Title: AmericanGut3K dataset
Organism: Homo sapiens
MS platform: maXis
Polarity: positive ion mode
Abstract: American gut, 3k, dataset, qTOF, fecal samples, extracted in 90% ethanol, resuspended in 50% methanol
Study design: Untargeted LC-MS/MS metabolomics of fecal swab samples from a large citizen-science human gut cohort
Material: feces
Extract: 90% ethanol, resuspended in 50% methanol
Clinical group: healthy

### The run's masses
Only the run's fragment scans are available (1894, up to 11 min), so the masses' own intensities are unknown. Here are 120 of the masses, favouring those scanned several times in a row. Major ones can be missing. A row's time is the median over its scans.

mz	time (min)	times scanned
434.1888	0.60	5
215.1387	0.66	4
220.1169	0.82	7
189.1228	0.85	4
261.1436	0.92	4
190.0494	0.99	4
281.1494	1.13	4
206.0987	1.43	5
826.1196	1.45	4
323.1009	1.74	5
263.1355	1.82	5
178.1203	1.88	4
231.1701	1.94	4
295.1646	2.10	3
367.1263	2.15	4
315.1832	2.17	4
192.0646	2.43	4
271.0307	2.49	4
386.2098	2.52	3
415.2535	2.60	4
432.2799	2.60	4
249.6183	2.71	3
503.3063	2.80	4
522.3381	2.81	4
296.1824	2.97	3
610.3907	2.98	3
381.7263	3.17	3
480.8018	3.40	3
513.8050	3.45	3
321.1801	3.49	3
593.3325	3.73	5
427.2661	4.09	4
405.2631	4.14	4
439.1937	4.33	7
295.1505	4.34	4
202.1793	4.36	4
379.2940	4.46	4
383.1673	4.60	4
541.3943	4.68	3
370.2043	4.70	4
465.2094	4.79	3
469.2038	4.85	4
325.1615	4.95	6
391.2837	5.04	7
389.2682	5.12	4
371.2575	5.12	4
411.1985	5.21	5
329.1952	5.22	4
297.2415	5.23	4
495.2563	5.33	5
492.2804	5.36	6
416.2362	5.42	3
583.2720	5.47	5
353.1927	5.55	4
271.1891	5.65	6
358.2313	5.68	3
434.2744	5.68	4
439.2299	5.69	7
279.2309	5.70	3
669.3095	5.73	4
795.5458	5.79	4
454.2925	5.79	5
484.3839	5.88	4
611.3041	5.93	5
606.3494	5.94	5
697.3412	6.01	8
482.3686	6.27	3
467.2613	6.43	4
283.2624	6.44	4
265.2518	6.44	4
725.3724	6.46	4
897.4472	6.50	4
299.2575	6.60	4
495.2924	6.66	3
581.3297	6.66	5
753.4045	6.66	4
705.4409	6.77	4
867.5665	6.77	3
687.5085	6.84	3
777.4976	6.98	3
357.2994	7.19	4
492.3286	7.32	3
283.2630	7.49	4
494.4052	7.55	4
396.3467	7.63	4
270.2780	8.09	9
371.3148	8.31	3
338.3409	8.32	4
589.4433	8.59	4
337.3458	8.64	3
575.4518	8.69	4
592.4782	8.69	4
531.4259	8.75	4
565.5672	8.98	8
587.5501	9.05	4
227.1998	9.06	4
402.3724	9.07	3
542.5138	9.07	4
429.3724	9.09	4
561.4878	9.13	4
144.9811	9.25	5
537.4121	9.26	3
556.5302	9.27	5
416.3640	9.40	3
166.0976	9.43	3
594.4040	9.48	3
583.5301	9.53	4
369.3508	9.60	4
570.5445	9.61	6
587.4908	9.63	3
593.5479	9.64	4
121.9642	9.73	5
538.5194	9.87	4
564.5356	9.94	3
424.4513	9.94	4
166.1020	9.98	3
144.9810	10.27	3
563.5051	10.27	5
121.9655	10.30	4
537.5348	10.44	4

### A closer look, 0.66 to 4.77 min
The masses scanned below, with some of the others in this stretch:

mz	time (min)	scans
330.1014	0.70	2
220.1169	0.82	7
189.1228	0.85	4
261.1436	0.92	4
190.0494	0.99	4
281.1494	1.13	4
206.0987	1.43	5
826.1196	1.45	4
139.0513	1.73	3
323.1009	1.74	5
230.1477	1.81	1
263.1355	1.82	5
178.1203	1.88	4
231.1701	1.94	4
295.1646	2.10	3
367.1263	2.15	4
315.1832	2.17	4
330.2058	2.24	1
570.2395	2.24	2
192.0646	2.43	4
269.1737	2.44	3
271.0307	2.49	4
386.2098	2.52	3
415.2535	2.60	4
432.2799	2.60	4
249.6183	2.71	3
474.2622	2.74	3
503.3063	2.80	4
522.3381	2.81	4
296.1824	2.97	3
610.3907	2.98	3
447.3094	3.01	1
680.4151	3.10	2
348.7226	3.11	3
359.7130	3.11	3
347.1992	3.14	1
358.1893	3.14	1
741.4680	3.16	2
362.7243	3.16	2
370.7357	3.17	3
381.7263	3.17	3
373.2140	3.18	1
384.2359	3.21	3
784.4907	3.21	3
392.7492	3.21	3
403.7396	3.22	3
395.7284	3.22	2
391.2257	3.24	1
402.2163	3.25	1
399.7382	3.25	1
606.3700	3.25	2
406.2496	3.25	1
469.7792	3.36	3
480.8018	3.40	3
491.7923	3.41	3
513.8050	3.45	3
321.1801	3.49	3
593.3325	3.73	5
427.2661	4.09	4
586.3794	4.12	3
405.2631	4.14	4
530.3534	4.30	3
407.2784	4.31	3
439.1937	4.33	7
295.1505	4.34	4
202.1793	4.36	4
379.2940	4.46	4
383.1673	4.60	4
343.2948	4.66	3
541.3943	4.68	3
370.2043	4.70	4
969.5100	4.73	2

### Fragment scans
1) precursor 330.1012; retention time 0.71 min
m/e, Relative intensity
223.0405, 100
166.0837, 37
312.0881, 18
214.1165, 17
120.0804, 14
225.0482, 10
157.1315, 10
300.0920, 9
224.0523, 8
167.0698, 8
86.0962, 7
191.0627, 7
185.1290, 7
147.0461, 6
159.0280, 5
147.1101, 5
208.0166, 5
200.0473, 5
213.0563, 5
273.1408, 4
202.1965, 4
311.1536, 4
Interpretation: Low-mass fragments fit 167.0698 C9H11O3+, 159.0280 C6H7O5+, 120.0804 C8H10N+, 86.0962 C5H12N+.

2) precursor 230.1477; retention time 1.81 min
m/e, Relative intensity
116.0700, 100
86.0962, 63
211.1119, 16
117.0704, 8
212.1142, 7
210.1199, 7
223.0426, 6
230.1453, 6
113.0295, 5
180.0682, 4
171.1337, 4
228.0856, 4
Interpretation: Low-mass fragments fit 116.0700 C5H10NO2+, 86.0962 C5H12N+. Possible markers: 86.0962 (leucine or isoleucine immonium).

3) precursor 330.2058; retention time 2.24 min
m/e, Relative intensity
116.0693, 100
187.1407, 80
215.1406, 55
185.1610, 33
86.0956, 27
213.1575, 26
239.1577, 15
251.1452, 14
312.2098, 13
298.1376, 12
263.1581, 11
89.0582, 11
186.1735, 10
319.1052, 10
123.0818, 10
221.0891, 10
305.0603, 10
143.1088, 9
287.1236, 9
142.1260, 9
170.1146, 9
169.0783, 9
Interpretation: Best ion formula, uncertain: C20H28NO3+. Some main peaks are unassigned, so the spectrum may be mixed.

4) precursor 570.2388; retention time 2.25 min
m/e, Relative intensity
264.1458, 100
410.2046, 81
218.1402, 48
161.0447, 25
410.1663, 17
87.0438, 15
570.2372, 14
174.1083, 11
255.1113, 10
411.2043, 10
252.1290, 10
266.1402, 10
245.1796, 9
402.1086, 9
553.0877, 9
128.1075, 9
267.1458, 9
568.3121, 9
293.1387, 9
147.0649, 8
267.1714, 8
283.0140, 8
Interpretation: Low-mass fragments fit 161.0447 C7H5N4O+, 147.0649 C6H11O4+, 87.0438 C4H7O2+.

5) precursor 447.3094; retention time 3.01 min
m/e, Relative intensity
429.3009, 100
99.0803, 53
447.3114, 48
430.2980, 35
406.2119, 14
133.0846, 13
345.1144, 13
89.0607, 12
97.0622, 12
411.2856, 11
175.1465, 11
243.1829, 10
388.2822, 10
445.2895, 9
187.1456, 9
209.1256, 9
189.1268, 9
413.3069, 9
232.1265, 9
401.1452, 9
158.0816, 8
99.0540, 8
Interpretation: Composition C27H43O5+; not identified further.

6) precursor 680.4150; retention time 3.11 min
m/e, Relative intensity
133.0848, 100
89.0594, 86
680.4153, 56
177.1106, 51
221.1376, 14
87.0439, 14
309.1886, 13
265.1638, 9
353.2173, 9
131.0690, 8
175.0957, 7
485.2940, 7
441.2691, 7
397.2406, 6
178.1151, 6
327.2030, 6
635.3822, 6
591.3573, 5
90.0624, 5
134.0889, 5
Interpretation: Low-mass fragments fit 89.0594 C4H9O2+, 87.0439 C4H7O2+. Possible markers: 89.0594 (polyethylene glycol unit).

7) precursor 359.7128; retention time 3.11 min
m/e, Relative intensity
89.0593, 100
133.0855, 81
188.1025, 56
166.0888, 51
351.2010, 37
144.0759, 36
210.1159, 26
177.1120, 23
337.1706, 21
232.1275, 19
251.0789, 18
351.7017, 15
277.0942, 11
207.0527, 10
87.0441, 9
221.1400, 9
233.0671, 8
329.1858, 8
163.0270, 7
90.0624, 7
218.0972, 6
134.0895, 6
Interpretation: Low-mass fragments fit 144.0759 C5H10N3O2+, 133.0855 C6H13O3+, 89.0593 C4H9O2+, 87.0441 C4H7O2+. Possible markers: 133.0855 (polyethylene glycol unit), 89.0593 (polyethylene glycol unit).

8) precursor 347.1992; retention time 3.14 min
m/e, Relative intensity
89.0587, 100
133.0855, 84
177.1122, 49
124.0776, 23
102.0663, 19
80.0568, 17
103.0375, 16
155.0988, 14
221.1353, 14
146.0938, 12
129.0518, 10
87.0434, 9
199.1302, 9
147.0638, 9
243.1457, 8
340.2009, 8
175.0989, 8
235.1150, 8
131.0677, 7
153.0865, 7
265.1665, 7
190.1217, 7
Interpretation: Probably not a sample metabolite as such: magnesium adduct ion, MgC18H31N2OS+. Confidence 0.64.

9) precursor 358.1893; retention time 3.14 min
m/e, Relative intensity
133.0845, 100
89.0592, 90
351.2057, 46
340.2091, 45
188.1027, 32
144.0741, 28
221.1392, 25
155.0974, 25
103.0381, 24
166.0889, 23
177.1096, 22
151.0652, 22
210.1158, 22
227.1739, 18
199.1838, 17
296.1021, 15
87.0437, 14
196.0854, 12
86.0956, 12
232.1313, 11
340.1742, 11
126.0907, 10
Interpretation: Low-mass fragments fit 126.0907 C7H12NO+, 103.0381 C4H7O3+, 89.0592 C4H9O2+, 87.0437 C4H7O2+, 86.0956 C5H12N+. Possible markers: 89.0592 (polyethylene glycol unit).

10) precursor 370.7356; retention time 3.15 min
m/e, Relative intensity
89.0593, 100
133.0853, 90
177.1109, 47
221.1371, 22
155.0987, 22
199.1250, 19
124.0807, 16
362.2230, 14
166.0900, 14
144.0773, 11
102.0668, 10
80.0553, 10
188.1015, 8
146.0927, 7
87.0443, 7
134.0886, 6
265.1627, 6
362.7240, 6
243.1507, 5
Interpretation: Low-mass fragments fit 133.0853 C6H13O3+, 89.0593 C4H9O2+. Possible markers: 133.0853 (polyethylene glycol unit), 89.0593 (polyethylene glycol unit).

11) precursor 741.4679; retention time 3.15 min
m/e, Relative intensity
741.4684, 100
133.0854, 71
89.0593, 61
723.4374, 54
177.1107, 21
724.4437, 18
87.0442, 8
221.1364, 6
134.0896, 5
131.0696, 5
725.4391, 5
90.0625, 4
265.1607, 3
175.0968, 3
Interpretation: Low-mass fragments fit 133.0854 C6H13O3+, 131.0696 C6H11O3+, 89.0593 C4H9O2+, 87.0442 C4H7O2+. Possible markers: 133.0854 (polyethylene glycol unit), 89.0593 (polyethylene glycol unit).

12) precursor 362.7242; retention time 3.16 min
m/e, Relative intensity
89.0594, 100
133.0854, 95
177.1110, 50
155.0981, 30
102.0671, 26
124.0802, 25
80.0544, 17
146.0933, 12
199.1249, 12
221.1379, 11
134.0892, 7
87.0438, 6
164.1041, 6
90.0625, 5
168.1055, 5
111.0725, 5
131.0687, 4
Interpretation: Low-mass fragments fit 133.0854 C6H13O3+, 89.0594 C4H9O2+, 87.0438 C4H7O2+. Possible markers: 133.0854 (polyethylene glycol unit), 89.0594 (polyethylene glycol unit).

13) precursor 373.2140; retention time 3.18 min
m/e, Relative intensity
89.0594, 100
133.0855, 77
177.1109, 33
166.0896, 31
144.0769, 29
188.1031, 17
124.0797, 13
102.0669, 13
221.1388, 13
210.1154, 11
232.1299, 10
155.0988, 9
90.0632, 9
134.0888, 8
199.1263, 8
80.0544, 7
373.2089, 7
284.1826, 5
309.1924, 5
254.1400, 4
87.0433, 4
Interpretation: Probably not a sample metabolite as such: magnesium adduct ion, MgC11H33N4O8+. Confidence 0.58.

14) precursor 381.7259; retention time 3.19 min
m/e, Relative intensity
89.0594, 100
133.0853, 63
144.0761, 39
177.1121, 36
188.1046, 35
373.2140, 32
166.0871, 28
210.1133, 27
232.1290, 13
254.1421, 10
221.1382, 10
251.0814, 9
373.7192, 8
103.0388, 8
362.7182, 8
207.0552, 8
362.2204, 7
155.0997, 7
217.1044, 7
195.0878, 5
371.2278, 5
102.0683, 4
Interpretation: Low-mass fragments fit 144.0761 C5H10N3O2+, 133.0853 C6H13O3+, 103.0388 C4H7O3+, 89.0594 C4H9O2+. Possible markers: 133.0853 (polyethylene glycol unit), 89.0594 (polyethylene glycol unit).

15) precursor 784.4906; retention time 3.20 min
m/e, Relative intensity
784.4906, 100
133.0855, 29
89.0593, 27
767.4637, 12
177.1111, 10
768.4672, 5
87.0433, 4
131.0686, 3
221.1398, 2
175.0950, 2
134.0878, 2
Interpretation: [M+NH4]+ of C34H70O18, probably HO-PEG17-OH, OCCOCCOCCOCCOCCOCCOCCOCCOCCOCCOCCOCCOCCOCCOCCOCCOCCO. Confidence 0.81. Class: Organooxygen compounds.
Structure candidates for C34H70O18 [M+NH4]+, most likely first:
0.81 HO-PEG17-OH, OCCOCCOCCOCCOCCOCCOCCOCCOCCOCCOCCOCCOCCOCCOCCOCCOCCO
0.19 other
Annotated peaks:
87.0433 = C4H7O2+
89.0593 = C4H9O2+ from *CCOCCO
133.0855 = C6H13O3+ from *CCOCCOCCO
175.0950 = C8H15O4+
177.1111 = C8H17O4+ from *CCOCCOCCOCCO
784.4906 = C34H74NO18+ precursor

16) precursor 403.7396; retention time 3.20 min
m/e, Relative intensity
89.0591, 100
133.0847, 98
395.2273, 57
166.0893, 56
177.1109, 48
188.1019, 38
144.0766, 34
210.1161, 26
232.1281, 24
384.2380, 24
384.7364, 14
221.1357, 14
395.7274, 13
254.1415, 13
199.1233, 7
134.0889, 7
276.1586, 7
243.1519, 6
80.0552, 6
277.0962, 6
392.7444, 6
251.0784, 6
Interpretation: Low-mass fragments fit 144.0766 C5H10N3O2+, 89.0591 C4H9O2+. Possible markers: 89.0591 (polyethylene glycol unit).

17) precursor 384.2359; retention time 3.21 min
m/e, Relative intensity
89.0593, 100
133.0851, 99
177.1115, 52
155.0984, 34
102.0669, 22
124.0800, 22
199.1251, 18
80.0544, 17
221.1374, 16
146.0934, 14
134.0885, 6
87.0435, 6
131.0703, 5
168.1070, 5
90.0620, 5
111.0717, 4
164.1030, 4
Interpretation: Best ion formula, uncertain: C20H34NO6+. This scan alone may not settle the call. Confidence 0.82.
Annotated peaks:
87.0435 = C4H7O2+
89.0593 = C4H9O2+
131.0703 = C6H11O3+
133.0851 = C6H13O3+
177.1115 = C8H17O4+
221.1374 = C10H21O5+

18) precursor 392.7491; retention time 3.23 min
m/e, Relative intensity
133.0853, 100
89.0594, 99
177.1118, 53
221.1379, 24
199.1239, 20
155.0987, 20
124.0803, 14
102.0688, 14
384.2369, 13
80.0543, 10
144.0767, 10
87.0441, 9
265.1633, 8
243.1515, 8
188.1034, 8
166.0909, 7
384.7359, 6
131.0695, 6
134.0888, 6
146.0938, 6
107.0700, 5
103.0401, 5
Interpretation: Low-mass fragments fit 144.0767 C5H10N3O2+, 133.0853 C6H13O3+, 131.0695 C6H11O3+, 107.0700 C4H11O3+, 89.0594 C4H9O2+, 87.0441 C4H7O2+. Possible markers: 133.0853 (polyethylene glycol unit), 89.0594 (polyethylene glycol unit).

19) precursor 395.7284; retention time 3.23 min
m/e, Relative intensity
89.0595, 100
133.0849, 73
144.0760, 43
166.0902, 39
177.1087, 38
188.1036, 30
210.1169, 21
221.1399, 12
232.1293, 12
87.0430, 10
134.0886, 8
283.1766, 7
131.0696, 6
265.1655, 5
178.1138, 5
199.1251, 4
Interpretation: Low-mass fragments fit 144.0760 C5H10N3O2+, 133.0849 C6H13O3+, 131.0696 C6H11O3+, 89.0595 C4H9O2+. Possible markers: 133.0849 (polyethylene glycol unit), 89.0595 (polyethylene glycol unit).

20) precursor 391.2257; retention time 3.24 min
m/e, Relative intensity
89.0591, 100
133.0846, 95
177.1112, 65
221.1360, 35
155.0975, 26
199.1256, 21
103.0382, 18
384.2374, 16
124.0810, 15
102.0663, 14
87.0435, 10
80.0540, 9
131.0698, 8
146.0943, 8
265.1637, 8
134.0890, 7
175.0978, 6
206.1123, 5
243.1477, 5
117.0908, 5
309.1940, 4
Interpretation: Probably not a sample metabolite as such: magnesium adduct ion, MgC14H36N2O7Na+. Confidence 0.58.

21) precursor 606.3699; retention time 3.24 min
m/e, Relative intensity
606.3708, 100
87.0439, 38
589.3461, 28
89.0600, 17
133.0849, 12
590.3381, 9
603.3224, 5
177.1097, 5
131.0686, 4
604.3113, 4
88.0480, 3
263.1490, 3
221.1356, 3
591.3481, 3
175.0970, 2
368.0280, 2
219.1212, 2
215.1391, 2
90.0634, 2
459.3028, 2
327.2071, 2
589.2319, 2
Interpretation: Best ion formula, uncertain: C26H56NO14+. This scan alone may not settle the call. Confidence 0.90.
Annotated peaks:
87.0439 = C4H7O2+
89.0600 = C4H9O2+
133.0849 = C6H13O3+
219.1212 = C10H19O5+
606.3708 = C26H56NO14+ precursor

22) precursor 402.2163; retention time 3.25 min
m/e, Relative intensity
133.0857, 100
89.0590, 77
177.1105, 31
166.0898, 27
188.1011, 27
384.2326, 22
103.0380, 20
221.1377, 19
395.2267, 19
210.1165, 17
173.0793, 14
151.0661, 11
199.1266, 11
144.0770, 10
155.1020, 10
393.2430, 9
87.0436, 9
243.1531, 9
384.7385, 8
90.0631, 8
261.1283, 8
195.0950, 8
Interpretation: Probably not a sample metabolite as such: magnesium adduct ion, MgC12H34N4O9+. Confidence 0.68.

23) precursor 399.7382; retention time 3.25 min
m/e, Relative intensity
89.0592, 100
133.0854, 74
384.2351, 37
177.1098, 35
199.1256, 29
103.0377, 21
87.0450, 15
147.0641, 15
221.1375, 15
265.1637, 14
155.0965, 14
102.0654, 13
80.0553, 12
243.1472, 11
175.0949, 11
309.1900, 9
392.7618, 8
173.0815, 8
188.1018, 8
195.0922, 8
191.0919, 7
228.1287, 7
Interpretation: Low-mass fragments fit 173.0815 C9H9N4+, 133.0854 C6H13O3+, 102.0654 C3H8N3O+, 89.0592 C4H9O2+. Possible markers: 133.0854 (polyethylene glycol unit), 89.0592 (polyethylene glycol unit).

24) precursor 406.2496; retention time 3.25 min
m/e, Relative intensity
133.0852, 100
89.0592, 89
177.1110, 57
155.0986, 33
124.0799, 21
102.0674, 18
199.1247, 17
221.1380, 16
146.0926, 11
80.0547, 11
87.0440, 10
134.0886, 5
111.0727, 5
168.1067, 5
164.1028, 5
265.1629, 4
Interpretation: Low-mass fragments fit 133.0852 C6H13O3+, 89.0592 C4H9O2+, 87.0440 C4H7O2+. Possible markers: 133.0852 (polyethylene glycol unit), 89.0592 (polyethylene glycol unit).

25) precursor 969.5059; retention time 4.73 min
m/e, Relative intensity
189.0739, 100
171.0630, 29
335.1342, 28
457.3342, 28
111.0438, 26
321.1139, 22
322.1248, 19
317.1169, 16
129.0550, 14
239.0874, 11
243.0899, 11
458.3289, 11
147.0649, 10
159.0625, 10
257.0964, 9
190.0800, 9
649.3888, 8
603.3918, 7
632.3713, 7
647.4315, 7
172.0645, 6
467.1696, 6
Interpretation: Low-mass fragments fit 147.0649 C6H11O4+, 111.0438 C6H7O2+.

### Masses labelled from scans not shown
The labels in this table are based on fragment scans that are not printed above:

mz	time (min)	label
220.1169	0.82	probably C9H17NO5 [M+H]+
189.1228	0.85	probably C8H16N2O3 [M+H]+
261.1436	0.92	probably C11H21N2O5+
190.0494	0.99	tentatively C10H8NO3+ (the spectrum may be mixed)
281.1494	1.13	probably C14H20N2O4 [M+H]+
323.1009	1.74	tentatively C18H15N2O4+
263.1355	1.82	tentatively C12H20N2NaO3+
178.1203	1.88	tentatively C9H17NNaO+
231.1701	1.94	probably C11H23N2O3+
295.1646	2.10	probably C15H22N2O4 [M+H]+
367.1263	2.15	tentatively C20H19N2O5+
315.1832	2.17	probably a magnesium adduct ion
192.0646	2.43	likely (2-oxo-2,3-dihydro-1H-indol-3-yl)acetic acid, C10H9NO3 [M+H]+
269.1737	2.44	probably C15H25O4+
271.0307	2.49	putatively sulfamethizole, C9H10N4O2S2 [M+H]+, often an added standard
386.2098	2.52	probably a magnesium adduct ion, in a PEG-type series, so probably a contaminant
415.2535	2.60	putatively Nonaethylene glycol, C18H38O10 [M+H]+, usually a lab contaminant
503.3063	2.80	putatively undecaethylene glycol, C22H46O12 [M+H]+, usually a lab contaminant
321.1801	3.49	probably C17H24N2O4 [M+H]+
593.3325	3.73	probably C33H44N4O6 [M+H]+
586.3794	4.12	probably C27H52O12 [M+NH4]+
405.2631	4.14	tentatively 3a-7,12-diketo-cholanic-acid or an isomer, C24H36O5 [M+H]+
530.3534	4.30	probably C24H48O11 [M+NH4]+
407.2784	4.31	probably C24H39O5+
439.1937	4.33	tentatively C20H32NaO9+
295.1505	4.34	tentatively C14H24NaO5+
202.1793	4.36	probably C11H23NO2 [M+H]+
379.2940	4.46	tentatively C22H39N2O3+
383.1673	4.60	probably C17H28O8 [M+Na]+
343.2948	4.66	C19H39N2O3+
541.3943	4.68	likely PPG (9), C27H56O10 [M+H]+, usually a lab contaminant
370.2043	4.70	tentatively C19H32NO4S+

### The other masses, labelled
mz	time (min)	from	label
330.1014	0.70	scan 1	not assigned
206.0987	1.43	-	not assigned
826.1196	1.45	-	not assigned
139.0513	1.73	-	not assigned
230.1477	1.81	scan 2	not assigned
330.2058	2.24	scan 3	tentatively C20H28NO3+ (the spectrum may be mixed)
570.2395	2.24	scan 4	not assigned
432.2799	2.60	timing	probably [M+NH4]+ of the molecule that gives 415.2535 (putatively Nonaethylene glycol), usually a lab contaminant
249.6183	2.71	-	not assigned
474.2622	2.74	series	probably a PEG-type polymer or detergent, in a series 44.026 Da apart in neutral mass
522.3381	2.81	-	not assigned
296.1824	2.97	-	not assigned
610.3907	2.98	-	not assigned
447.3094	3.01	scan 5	probably C27H43O5+
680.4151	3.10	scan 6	not assigned
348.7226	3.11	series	probably a PEG-type polymer or detergent, in a series 44.026 Da apart in neutral mass
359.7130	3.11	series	probably a PEG-type polymer or detergent, in a series 44.026 Da apart in neutral mass
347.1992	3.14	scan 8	probably a magnesium adduct ion
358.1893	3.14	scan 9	not assigned
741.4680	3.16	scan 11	not assigned
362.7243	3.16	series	probably a PEG-type polymer or detergent, in a series 44.026 Da apart in neutral mass
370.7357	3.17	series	probably a PEG-type polymer or detergent, in a series 44.026 Da apart in neutral mass
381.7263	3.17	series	probably a PEG-type polymer or detergent, in a series 44.026 Da apart in neutral mass
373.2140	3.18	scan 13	probably a magnesium adduct ion
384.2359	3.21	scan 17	tentatively C20H34NO6+
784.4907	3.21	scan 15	likely HO-PEG17-OH, C34H70O18 [M+NH4]+, usually a lab contaminant
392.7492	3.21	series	probably a PEG-type polymer or detergent, in a series 44.026 Da apart in neutral mass
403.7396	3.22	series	probably a PEG-type polymer or detergent, in a series 44.026 Da apart in neutral mass
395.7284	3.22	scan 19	not assigned
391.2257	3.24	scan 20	probably a magnesium adduct ion, in a PEG-type series, so probably a contaminant
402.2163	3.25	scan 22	probably a magnesium adduct ion
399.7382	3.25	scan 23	not assigned
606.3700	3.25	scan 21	tentatively C26H56NO14+
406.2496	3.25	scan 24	not assigned
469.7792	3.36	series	probably a PEG-type polymer or detergent, in a series 44.026 Da apart in neutral mass
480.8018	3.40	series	probably a PEG-type polymer or detergent, in a series 44.026 Da apart in neutral mass
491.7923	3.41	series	probably a PEG-type polymer or detergent, in a series 44.026 Da apart in neutral mass
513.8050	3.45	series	probably a PEG-type polymer or detergent, in a series 44.026 Da apart in neutral mass
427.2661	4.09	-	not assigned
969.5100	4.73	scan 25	not assigned

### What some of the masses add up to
- At 2.60 min, 2 masses probably come from one molecule, putatively Nonaethylene glycol (C18H38O10), usually a lab contaminant: 415.2535 [M+H]+ and 432.2799 [M+NH4]+.